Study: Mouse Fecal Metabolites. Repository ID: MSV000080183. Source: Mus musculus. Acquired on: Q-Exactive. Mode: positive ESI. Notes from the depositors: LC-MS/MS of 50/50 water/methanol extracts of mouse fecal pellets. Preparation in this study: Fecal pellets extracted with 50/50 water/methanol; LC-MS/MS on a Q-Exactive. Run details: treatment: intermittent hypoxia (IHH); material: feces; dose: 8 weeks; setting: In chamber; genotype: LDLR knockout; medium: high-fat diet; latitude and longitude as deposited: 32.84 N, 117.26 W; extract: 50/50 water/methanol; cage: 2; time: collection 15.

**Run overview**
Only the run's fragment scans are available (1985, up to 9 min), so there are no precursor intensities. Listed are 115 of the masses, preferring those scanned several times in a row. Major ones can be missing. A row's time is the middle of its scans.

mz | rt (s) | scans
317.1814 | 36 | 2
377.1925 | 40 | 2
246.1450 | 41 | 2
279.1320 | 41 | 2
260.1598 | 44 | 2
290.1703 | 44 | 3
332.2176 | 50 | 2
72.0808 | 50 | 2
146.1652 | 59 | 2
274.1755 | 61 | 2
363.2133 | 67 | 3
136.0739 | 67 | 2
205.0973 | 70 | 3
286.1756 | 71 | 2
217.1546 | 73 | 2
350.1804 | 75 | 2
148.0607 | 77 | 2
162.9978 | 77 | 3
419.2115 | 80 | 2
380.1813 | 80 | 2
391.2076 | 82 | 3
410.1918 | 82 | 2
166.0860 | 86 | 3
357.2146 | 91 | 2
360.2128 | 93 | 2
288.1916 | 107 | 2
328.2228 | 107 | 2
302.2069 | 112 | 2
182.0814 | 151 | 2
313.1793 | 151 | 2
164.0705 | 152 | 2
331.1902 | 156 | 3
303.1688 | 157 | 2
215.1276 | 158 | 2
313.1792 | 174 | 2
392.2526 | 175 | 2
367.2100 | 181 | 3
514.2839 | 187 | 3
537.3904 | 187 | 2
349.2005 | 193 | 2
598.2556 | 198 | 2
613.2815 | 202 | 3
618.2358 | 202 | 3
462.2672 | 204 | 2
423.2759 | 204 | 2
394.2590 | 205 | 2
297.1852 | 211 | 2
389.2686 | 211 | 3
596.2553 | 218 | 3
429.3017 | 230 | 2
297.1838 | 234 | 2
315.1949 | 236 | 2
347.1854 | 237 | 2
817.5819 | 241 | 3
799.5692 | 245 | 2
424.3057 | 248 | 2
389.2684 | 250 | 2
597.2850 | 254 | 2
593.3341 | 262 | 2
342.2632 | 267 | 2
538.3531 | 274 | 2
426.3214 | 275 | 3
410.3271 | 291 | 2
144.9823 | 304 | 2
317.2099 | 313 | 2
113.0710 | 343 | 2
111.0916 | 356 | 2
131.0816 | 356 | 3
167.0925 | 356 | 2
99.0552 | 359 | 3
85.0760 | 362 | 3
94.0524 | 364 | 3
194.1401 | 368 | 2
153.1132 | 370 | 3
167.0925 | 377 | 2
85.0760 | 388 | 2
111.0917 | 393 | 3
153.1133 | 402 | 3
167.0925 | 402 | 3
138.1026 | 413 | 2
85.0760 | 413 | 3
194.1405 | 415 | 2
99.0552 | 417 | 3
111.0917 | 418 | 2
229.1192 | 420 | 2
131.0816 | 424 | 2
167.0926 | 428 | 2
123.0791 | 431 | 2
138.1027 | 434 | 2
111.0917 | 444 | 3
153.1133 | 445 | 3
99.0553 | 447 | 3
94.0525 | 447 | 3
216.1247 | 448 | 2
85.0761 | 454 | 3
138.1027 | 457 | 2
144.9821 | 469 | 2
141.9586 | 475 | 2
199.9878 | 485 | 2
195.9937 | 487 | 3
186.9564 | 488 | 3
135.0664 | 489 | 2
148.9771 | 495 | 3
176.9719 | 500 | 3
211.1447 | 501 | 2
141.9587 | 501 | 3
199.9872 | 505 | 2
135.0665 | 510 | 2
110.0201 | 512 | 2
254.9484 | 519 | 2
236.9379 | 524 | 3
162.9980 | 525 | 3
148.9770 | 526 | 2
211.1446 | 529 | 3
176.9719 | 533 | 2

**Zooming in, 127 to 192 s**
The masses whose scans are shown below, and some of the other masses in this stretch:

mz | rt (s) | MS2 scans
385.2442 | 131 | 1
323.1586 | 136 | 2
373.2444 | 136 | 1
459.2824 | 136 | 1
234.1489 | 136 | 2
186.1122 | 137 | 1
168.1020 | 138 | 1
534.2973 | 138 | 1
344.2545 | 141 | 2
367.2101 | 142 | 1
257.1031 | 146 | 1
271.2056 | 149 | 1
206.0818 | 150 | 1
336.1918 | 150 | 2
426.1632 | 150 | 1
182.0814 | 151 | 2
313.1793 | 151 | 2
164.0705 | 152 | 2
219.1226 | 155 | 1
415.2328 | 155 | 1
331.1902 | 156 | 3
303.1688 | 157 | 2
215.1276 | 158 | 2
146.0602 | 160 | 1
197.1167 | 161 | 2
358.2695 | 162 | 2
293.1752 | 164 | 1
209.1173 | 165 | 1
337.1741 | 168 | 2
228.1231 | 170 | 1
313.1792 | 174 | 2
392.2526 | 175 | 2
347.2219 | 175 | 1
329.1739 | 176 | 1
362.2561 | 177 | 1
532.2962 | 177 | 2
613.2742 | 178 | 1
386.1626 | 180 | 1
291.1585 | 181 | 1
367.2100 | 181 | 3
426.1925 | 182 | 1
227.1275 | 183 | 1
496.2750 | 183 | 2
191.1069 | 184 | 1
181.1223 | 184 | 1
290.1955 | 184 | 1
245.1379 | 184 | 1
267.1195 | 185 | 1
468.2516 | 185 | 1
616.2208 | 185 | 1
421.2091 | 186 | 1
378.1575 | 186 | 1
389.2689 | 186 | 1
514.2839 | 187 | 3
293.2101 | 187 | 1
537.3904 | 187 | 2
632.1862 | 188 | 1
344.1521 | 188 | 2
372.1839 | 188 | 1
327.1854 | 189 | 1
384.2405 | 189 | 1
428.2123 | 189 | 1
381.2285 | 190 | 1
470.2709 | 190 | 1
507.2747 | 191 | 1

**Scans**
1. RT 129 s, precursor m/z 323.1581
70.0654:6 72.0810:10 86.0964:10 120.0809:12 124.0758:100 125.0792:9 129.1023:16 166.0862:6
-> Ion formula probably C16H23N2O5+. A better scan would help confirm this.
Peak assignments: m/z 70.0654 C4H8N+; m/z 72.0810 C4H10N+; m/z 86.0964 C5H12N+; m/z 120.0809 C8H10N+; m/z 124.0758 C7H10NO+; m/z 129.1023 C6H13N2O+; m/z 166.0862 C9H12NO2+

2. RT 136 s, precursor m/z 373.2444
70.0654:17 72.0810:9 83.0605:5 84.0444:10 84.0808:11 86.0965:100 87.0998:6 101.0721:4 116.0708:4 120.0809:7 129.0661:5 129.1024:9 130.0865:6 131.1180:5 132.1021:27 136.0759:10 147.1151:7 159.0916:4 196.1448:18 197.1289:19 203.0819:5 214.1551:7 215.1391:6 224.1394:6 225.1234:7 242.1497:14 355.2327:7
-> Tentatively Gln-Leu-Ile, CCC(C)C(NC(=O)C(CC(C)C)NC(=O)C(N)CCC(N)=O)C(=O)O or a related isomer (C17H32N4O5, [M+H]+). Likely class: Carboxylic acids and derivatives.
Peak assignments: m/z 70.0654 C4H8N+; m/z 72.0810 C4H10N+; m/z 83.0605 C4H7N2+; m/z 84.0444 C4H6NO+; m/z 84.0808 C5H10N+; m/z 86.0965 C5H12N+; m/z 101.0721 C4H9N2O+; m/z 116.0708 C5H10NO2+; m/z 120.0809 C8H10N+; m/z 129.0661 C5H9N2O2+; m/z 129.1024 C6H13N2O+; m/z 130.0865 C6H12NO2+; m/z 131.1180 C6H15N2O+; m/z 132.1021 C6H14NO2+; m/z 136.0759 C8H10NO+; m/z 159.0916 C10H11N2+; m/z 196.1448 C10H18N3O+; m/z 197.1289 C10H17N2O2+; m/z 203.0819 C11H11N2O2+; m/z 214.1551 C10H20N3O2+; m/z 215.1391 C10H19N2O3+; m/z 224.1394 C11H18N3O2+; m/z 225.1234 C11H17N2O3+; m/z 242.1497 C11H20N3O3+; m/z 355.2327 C17H31N4O4+ (loss of H2O)

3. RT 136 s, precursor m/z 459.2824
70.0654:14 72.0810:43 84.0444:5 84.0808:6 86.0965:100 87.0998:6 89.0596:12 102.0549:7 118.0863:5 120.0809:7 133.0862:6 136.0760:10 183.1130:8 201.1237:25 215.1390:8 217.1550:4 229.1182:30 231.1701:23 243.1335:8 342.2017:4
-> Ion formula probably C21H39N4O7+.
Peak assignments: m/z 70.0654 C4H8N+; m/z 72.0810 C4H10N+; m/z 84.0444 C4H6NO+; m/z 84.0808 C5H10N+; m/z 86.0965 C5H12N+; m/z 89.0596 C4H9O2+; m/z 102.0549 C4H8NO2+; m/z 118.0863 C5H12NO2+; m/z 120.0809 C8H10N+; m/z 133.0862 C6H13O3+; m/z 136.0760 C8H10NO+; m/z 183.1130 C9H15N2O2+; m/z 201.1237 C9H17N2O3+; m/z 215.1390 C10H19N2O3+; m/z 217.1550 C10H21N2O3+; m/z 229.1182 C10H17N2O4+; m/z 231.1701 C11H23N2O3+; m/z 243.1335 C11H19N2O4+; m/z 342.2017 C16H28N3O5+

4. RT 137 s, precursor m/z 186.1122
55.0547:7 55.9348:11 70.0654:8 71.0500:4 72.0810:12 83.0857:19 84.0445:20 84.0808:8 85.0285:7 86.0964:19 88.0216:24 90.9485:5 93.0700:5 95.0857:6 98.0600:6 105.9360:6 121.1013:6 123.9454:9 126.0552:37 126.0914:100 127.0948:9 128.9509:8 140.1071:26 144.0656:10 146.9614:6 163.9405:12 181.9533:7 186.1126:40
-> Likely formula C9H15NO3 ([M+H]+, ion C9H16NO3+).
Peak assignments: m/z 55.0547 C4H7+; m/z 70.0654 C4H8N+; m/z 71.0500 C4H7O+; m/z 72.0810 C4H10N+; m/z 83.0857 C6H11+; m/z 84.0445 C4H6NO+; m/z 84.0808 C5H10N+; m/z 85.0285 C4H5O2+; m/z 86.0964 C5H12N+; m/z 93.0700 C7H9+ (loss of C2H7NO3); m/z 95.0857 C7H11+ (loss of C2H5NO3); m/z 98.0600 C5H8NO+ (loss of C4H8O2); m/z 126.0552 C6H8NO2+ (loss of C3H8O); m/z 126.0914 C7H12NO+ (loss of C2H4O2); m/z 140.1071 C8H14NO+ (loss of CH2O2); m/z 144.0656 C6H10NO3+ (loss of C3H6); m/z 186.1126 precursor

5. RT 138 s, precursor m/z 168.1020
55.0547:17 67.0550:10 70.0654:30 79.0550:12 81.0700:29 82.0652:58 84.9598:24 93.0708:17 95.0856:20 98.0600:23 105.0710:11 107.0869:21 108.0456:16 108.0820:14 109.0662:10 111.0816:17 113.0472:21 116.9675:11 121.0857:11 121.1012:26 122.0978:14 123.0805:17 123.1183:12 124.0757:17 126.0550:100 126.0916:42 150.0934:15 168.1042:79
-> Neutral losses: C2H2O to 126.0916, C3H6 to 126.0550, CH3NO to 123.0805, C2H5NO2 to 93.0708. Formula candidates: C9H14NO2+, score 0.89. Top candidate: [M+H]+ of C9H13NO2. Under C9H14NO2+: assigned ions: 126.0916 C7H12NO+, 126.0550 C6H8NO2+, 124.0757 C7H10NO+, 123.0805 C8H11O+, 111.0816 C7H11O+, 108.0820 C7H10N+, 108.0456 C6H6NO+, 105.0710 C8H9+, 98.0600 C5H8NO+, 95.0856 C7H11+, 93.0708 C7H9+, 82.0652 C5H8N+, 81.0700 C6H9+, 79.0550 C6H7+, 70.0654 C4H8N+, 67.0550 C5H7+, 55.0547 C4H7+.

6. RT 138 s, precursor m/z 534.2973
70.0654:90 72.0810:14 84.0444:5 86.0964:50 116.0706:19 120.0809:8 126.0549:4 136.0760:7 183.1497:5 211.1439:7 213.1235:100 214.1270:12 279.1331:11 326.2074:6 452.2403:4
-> Low-mass fragments fit 120.0809 C8H10N+, 116.0706 C5H10NO2+, 86.0964 C5H12N+, 84.0444 C4H6NO+, 72.0810 C4H10N+, 70.0654 C4H8N+. Commonly read as 86.0964 (leucine or isoleucine immonium), 70.0654 (proline immonium), though other structures fit.

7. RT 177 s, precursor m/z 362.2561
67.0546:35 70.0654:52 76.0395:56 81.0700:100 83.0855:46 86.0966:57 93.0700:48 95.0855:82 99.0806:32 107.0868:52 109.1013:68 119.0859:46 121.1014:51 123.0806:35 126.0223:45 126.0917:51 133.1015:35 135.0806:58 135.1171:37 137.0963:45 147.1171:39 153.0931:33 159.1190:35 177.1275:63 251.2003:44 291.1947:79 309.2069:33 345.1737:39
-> Likely formula C18H35NO6 ([M+H]+, ion C18H36NO6+). Likely class: Carboxylic acids and derivatives. A better scan would help confirm this.
Structure candidates for C18H35NO6 [M+H]+, most likely first: 0.13 O=C(O)CNC(=O)CCCCCCCC(O)C(O)CCCCCCO (in silico); 0.87 not listed
Peak assignments: m/z 67.0546 C5H7+; m/z 70.0654 C4H8N+; m/z 76.0395 C2H6NO2+; m/z 81.0700 C6H9+; m/z 83.0855 C6H11+; m/z 86.0966 C5H12N+; m/z 93.0700 C7H9+; m/z 95.0855 C7H11+; m/z 99.0806 C6H11O+; m/z 109.1013 C8H13+; m/z 119.0859 C9H11+; m/z 121.1014 C9H13+; m/z 123.0806 C8H11O+; m/z 126.0917 C7H12NO+; m/z 133.1015 C10H13+; m/z 135.0806 C9H11O+; m/z 135.1171 C10H15+; m/z 137.0963 C9H13O+; m/z 147.1171 C11H15+; m/z 177.1275 C12H17O+; m/z 251.2003 C16H27O2+; m/z 291.1947 C18H27O3+; m/z 309.2069 C18H29O4+ (loss of 2 H2O + NH3)

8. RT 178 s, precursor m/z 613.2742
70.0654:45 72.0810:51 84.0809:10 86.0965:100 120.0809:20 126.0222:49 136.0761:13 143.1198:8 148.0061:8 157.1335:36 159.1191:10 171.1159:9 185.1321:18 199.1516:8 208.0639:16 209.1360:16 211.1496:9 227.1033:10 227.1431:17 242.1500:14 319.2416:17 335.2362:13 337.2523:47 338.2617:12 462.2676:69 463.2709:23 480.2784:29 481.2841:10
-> Low-mass fragments fit 120.0809 C8H10N+, 86.0965 C5H12N+, 84.0809 C5H10N+, 72.0810 C4H10N+, 70.0654 C4H8N+. Commonly read as 120.0809 (phenylalanine immonium), 86.0965 (leucine or isoleucine immonium), 70.0654 (proline immonium), though other structures fit.

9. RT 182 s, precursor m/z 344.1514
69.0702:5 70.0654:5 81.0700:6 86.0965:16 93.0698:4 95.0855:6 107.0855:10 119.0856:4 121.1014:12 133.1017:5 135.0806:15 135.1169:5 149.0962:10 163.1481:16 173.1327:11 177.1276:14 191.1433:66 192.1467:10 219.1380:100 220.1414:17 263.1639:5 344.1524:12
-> Likely formula C16H25NO5S ([M+H]+, ion C16H26NO5S+).
Peak assignments: m/z 69.0702 C5H9+; m/z 70.0654 C4H8N+; m/z 81.0700 C6H9+; m/z 86.0965 C5H12N+; m/z 93.0698 C7H9+; m/z 95.0855 C7H11+; m/z 107.0855 C8H11+; m/z 119.0856 C9H11+; m/z 121.1014 C9H13+; m/z 133.1017 C10H13+; m/z 135.0806 C9H11O+; m/z 135.1169 C10H15+; m/z 149.0962 C10H13O+; m/z 163.1481 C12H19+; m/z 173.1327 C13H17+; m/z 177.1276 C12H17O+; m/z 191.1433 C13H19O+; m/z 219.1380 C14H19O2+; m/z 263.1639 C16H23O3+ (loss of H3NO2S); m/z 344.1524 precursor

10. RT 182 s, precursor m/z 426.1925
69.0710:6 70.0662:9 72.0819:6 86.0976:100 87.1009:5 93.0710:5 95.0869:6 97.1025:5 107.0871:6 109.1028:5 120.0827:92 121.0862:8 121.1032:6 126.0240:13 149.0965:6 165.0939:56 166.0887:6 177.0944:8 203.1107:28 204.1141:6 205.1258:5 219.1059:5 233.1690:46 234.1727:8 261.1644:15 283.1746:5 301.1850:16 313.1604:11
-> Ion formula probably C21H32NO6S+.
Peak assignments: m/z 69.0710 C5H9+; m/z 70.0662 C4H8N+; m/z 72.0819 C4H10N+; m/z 86.0976 C5H12N+; m/z 93.0710 C7H9+; m/z 149.0965 C10H13O+; m/z 165.0939 C7H17O2S+; m/z 166.0887 C6H16NO2S+; m/z 177.0944 C8H17O2S+; m/z 203.1107 C10H19O2S+; m/z 205.1258 C10H21O2S+; m/z 219.1059 C10H19O3S+; m/z 261.1644 C20H21+; m/z 283.1746 C16H27O2S+; m/z 301.1850 C16H29O3S+; m/z 313.1604 C20H25OS+

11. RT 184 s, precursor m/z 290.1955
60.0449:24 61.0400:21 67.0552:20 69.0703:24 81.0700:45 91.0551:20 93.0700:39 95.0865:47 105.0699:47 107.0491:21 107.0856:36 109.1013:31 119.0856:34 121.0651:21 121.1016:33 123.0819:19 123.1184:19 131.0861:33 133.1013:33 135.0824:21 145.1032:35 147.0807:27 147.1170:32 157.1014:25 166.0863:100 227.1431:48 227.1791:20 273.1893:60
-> Ion formula probably C14H28NO5+. A better scan would help confirm this.
Peak assignments: m/z 67.0552 C5H7+; m/z 69.0703 C5H9+; m/z 81.0700 C6H9+; m/z 91.0551 C7H7+; m/z 93.0700 C7H9+; m/z 95.0865 C7H11+; m/z 105.0699 C8H9+; m/z 107.0491 C7H7O+; m/z 107.0856 C8H11+; m/z 109.1013 C8H13+; m/z 119.0856 C9H11+; m/z 121.0651 C8H9O+; m/z 121.1016 C9H13+; m/z 131.0861 C10H11+; m/z 133.1013 C10H13+; m/z 147.0807 C10H11O+; m/z 147.1170 C11H15+; m/z 157.1014 C12H13+

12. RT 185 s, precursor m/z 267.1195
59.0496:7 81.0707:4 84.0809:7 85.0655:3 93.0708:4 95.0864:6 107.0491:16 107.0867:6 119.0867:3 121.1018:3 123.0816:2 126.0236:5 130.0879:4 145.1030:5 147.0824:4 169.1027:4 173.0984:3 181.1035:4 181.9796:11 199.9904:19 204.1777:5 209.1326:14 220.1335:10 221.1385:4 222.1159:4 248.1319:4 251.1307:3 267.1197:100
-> Low-mass fragments fit 123.0816 C8H11O+, 121.1018 C9H13+, 107.0867 C8H11+, 95.0864 C7H11+, 93.0708 C7H9+, 85.0655 C5H9O+, 81.0707 C6H9+, 59.0496 C3H7O+.

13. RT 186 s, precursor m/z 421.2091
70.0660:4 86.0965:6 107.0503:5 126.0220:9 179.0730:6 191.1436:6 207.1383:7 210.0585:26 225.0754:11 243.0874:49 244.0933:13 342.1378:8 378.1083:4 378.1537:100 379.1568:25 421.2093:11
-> Low-mass fragments fit 107.0503 C7H7O+, 86.0965 C5H12N+.

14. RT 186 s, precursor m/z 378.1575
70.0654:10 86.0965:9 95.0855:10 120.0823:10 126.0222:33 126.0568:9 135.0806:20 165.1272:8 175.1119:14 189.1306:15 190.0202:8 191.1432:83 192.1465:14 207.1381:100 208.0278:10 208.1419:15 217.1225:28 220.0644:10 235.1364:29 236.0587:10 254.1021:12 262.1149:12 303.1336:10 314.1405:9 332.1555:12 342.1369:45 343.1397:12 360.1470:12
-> Ion formula probably C16H28NO7S+.
Peak assignments: m/z 70.0654 C4H8N+; m/z 86.0965 C5H12N+; m/z 95.0855 C7H11+; m/z 126.0222 C2H8NO3S+; m/z 135.0806 C9H11O+; m/z 165.1272 C11H17O+; m/z 175.1119 C12H15O+; m/z 189.1306 C10H21OS+; m/z 191.1432 C13H19O+; m/z 207.1381 C13H19O2+; m/z 208.0278 C6H10NO5S+; m/z 217.1225 C14H17O2+; m/z 220.0644 C8H14NO4S+; m/z 235.1364 C11H23O3S+; m/z 236.0587 C8H14NO5S+; m/z 254.1021 C12H16NO5+; m/z 314.1405 C15H24NO4S+ (loss of CH2O2 + H2O); m/z 342.1369 C16H24NO5S+ (loss of 2 H2O); m/z 360.1470 C16H26NO6S+ (loss of H2O)

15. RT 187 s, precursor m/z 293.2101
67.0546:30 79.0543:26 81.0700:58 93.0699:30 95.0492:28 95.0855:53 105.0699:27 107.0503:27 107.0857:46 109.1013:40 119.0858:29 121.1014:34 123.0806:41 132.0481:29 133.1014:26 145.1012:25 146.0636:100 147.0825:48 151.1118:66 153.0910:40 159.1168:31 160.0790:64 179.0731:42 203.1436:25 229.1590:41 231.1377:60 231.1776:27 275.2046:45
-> Likely formula C18H28O3 ([M+H]+, ion C18H29O3+).
Peak assignments: m/z 67.0546 C5H7+; m/z 79.0543 C6H7+; m/z 81.0700 C6H9+; m/z 93.0699 C7H9+; m/z 95.0492 C6H7O+; m/z 95.0855 C7H11+; m/z 105.0699 C8H9+; m/z 107.0503 C7H7O+; m/z 107.0857 C8H11+; m/z 109.1013 C8H13+; m/z 119.0858 C9H11+; m/z 121.1014 C9H13+; m/z 123.0806 C8H11O+; m/z 133.1014 C10H13+; m/z 145.1012 C11H13+; m/z 151.1118 C10H15O+; m/z 153.0910 C9H13O2+; m/z 159.1168 C12H15+; m/z 203.1436 C14H19O+ (loss of C4H10O2); m/z 229.1590 C16H21O+; m/z 231.1377 C15H19O2+

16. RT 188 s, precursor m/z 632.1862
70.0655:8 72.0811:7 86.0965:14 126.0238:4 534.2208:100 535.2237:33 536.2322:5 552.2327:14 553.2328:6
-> Neutral losses: SO3 to 552.2327. Low-mass fragments fit 86.0965 C5H12N+, 72.0811 C4H10N+, 70.0655 C4H8N+.

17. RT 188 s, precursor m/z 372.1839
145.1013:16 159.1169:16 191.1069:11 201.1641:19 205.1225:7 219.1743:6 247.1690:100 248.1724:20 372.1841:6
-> Ion formula probably C18H30NO5S+.
Peak assignments: m/z 145.1013 C11H13+; m/z 159.1169 C12H15+; m/z 191.1069 C12H15O2+; m/z 201.1641 C15H21+; m/z 205.1225 C13H17O2+; m/z 219.1743 C15H23O+; m/z 247.1690 C16H23O2+; m/z 372.1841 precursor

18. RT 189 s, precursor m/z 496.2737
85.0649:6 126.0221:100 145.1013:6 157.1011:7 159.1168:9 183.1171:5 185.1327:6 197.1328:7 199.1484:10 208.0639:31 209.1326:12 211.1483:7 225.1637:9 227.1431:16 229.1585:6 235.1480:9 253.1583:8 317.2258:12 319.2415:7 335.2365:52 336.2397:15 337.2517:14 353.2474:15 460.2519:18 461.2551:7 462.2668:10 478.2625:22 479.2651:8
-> Likely formula C26H43NO7S ([M+H-H2O]+, ion C26H42NO6S+). Likely class: Steroids and steroid derivatives.
Structure candidates, most likely first: 0.10 CC(CCC(=O)NCCS(=O)(=O)O)C1CCC2C3=CCC4CC(O)CCC4(C)C3=CC(O)C21C as [M+H]+ (in silico); 0.09 CC(CCC(=O)NCCS(=O)(=O)O)C1CCC2C3C(O)CC4CC(=O)CCC4(C)C3CC(O)C12C as [M+H-H2O]+; 0.81 not listed
Peak assignments: m/z 85.0649 C5H9O+; m/z 126.0221 C2H8NO3S+; m/z 145.1013 C11H13+; m/z 157.1011 C12H13+; m/z 159.1168 C12H15+; m/z 183.1171 C14H15+; m/z 185.1327 C14H17+; m/z 197.1328 C15H17+; m/z 199.1484 C15H19+; m/z 208.0639 C7H14NO4S+; m/z 209.1326 C16H17+; m/z 211.1483 C16H19+; m/z 225.1637 C17H21+; m/z 227.1431 C16H19O+; m/z 229.1585 C16H21O+; m/z 235.1480 C18H19+; m/z 253.1583 C18H21O+; m/z 317.2258 C24H29+; m/z 319.2415 C24H31+; m/z 335.2365 C24H31O+; m/z 337.2517 C24H33O+; m/z 353.2474 C24H33O2+; m/z 460.2519 C26H38NO4S+ (loss of 2 H2O); m/z 478.2625 C26H40NO5S+ (loss of H2O)

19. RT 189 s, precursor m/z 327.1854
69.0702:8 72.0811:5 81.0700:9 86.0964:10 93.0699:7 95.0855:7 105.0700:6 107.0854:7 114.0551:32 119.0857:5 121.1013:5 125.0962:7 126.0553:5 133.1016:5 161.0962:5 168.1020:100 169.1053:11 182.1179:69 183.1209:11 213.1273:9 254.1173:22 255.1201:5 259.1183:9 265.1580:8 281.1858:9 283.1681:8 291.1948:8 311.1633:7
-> Low-mass fragments fit 133.1016 C10H13+, 121.1013 C9H13+, 119.0857 C9H11+, 114.0551 C5H8NO2+, 107.0854 C8H11+, 105.0700 C8H9+, 95.0855 C7H11+, 93.0699 C7H9+, 86.0964 C5H12N+, 81.0700 C6H9+, 72.0811 C4H10N+, 69.0702 C5H9+.

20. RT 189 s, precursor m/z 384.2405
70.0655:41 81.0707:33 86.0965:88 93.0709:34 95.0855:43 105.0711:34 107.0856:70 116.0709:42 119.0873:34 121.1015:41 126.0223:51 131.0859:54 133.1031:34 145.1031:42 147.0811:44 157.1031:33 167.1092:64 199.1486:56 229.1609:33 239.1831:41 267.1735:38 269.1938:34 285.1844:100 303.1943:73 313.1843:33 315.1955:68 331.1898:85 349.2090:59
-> Low-mass fragments fit 131.0859 C10H11+, 121.1015 C9H13+, 116.0709 C5H10NO2+, 107.0856 C8H11+, 95.0855 C7H11+, 93.0709 C7H9+, 86.0965 C5H12N+, 81.0707 C6H9+, 70.0655 C4H8N+. Commonly read as 70.0655 (proline immonium), though other structures fit.

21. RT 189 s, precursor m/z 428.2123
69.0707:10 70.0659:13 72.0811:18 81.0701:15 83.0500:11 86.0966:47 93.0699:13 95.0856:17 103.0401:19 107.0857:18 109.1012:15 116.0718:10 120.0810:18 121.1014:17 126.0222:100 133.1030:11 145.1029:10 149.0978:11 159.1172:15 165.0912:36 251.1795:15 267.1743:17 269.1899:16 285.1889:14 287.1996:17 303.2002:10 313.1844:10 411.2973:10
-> Low-mass fragments fit 159.1172 C12H15+, 121.1014 C9H13+, 120.0810 C8H10N+, 116.0718 C5H10NO2+, 109.1012 C8H13+, 107.0857 C8H11+, 95.0856 C7H11+, 93.0699 C7H9+, 86.0966 C5H12N+, 83.0500 C5H7O+, 81.0701 C6H9+, 72.0811 C4H10N+, 70.0659 C4H8N+, 69.0707 C5H9+. Commonly read as 120.0810 (phenylalanine immonium), 86.0966 (leucine or isoleucine immonium), though other structures fit. Formula candidates: C21H34NO6S+, score 0.11.

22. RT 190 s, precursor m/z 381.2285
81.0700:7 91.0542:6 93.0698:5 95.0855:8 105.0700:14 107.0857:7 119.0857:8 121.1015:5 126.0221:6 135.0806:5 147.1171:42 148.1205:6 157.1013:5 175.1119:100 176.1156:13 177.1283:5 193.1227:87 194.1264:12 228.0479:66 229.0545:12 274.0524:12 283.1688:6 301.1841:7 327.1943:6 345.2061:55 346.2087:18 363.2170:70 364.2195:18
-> Likely formula C21H32O6 ([M+H]+, ion C21H33O6+).
Peak assignments: m/z 81.0700 C6H9+; m/z 91.0542 C7H7+; m/z 93.0698 C7H9+; m/z 95.0855 C7H11+; m/z 105.0700 C8H9+; m/z 107.0857 C8H11+; m/z 119.0857 C9H11+; m/z 121.1015 C9H13+; m/z 135.0806 C9H11O+; m/z 147.1171 C11H15+; m/z 157.1013 C12H13+; m/z 175.1119 C12H15O+; m/z 177.1283 C12H17O+; m/z 193.1227 C12H17O2+; m/z 283.1688 C19H23O2+; m/z 327.1943 C21H27O3+ (loss of 3 H2O); m/z 345.2061 C21H29O4+ (loss of 2 H2O); m/z 363.2170 C21H31O5+ (loss of H2O)

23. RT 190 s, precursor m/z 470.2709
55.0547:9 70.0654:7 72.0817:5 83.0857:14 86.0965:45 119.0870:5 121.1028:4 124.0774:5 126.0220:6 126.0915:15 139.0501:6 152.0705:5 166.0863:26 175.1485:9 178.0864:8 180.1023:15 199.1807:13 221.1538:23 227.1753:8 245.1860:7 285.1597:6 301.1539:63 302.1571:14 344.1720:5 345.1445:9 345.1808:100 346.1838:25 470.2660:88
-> Low-mass fragments fit 86.0965 C5H12N+, 83.0857 C6H11+, 70.0654 C4H8N+, 55.0547 C4H7+. Commonly read as 86.0965 (leucine or isoleucine immonium), though other structures fit.

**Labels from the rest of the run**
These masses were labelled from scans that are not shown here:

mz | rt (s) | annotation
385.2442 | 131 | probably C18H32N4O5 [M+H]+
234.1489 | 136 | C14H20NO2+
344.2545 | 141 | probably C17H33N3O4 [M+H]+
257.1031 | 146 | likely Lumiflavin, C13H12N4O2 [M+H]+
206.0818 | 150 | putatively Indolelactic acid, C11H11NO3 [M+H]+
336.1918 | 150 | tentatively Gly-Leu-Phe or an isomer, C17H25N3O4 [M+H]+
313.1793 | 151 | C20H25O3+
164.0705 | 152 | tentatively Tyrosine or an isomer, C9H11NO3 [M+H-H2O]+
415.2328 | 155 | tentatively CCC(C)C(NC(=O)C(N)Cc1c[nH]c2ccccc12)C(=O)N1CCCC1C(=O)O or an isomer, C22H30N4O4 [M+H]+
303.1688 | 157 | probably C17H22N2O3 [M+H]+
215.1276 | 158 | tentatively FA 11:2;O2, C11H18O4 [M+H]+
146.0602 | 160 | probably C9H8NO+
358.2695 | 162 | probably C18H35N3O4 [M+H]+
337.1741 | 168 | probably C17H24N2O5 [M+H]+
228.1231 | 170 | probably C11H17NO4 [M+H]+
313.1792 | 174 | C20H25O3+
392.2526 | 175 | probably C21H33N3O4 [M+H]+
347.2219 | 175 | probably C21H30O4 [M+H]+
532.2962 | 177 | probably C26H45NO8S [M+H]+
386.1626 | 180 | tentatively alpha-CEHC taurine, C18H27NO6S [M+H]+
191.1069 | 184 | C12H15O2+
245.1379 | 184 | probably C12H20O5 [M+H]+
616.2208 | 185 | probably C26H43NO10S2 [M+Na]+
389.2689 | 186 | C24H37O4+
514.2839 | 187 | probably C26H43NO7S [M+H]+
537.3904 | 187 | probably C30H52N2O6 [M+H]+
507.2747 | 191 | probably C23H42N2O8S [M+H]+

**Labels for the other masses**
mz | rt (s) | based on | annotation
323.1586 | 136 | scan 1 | tentatively C16H23N2O5+
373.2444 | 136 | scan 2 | tentatively Gln-Leu-Ile or an isomer, C17H32N4O5 [M+H]+
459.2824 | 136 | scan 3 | tentatively C21H39N4O7+
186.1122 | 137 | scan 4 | probably C9H15NO3 [M+H]+
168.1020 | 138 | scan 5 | not assigned
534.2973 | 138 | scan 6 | not assigned
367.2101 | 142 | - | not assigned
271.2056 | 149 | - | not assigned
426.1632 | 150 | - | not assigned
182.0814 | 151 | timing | probably [M+H]+ of the molecule that gives 164.0705 (tentatively Tyrosine or an isomer)
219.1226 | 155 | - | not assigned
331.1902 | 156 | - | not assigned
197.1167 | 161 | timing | probably [M+H-H2O]+ of the molecule that gives 215.1276 (tentatively FA 11:2;O2)
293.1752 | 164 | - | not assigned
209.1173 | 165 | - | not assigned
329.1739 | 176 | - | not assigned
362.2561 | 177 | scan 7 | probably C18H35NO6 [M+H]+
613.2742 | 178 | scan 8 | not assigned
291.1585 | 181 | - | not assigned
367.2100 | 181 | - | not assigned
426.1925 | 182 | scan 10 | tentatively C21H32NO6S+
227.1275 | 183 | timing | probably [M+H-H2O]+ of the molecule that gives 245.1379 (C12H20O5)
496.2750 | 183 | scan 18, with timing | probably [M+H-H2O]+ of the molecule that gives 514.2839 (C26H43NO7S)
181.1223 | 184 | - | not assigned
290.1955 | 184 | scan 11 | tentatively C14H28NO5+
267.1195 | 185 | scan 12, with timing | probably [M+Na]+ of the molecule that gives 245.1379 (C12H20O5)
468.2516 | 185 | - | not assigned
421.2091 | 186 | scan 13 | not assigned
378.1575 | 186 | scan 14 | tentatively C16H28NO7S+
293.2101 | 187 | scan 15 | probably C18H28O3 [M+H]+
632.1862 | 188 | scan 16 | not assigned
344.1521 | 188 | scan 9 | probably C16H25NO5S [M+H]+
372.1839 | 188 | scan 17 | tentatively C18H30NO5S+
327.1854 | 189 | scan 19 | not assigned
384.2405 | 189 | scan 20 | not assigned
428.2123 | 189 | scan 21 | not assigned
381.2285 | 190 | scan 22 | probably C21H32O6 [M+H]+
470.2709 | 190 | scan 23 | not assigned

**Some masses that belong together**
- At 152 s, 2 masses probably come from one molecule, tentatively Tyrosine or an isomer (C9H11NO3): 164.0705 [M+H-H2O]+ and 182.0814 [M+H]+.
- At 158 s, 2 masses probably come from one molecule, tentatively FA 11:2;O2 (C11H18O4): 215.1276 [M+H]+ and 197.1167 [M+H-H2O]+.
- At 184 s, 3 masses probably come from one molecule, C12H20O5: 245.1379 [M+H]+, 267.1195 [M+Na]+ and 227.1275 [M+H-H2O]+.
- At 187 s, 2 masses probably come from one molecule, C26H43NO7S: 514.2839 [M+H]+ and 496.2750 [M+H-H2O]+.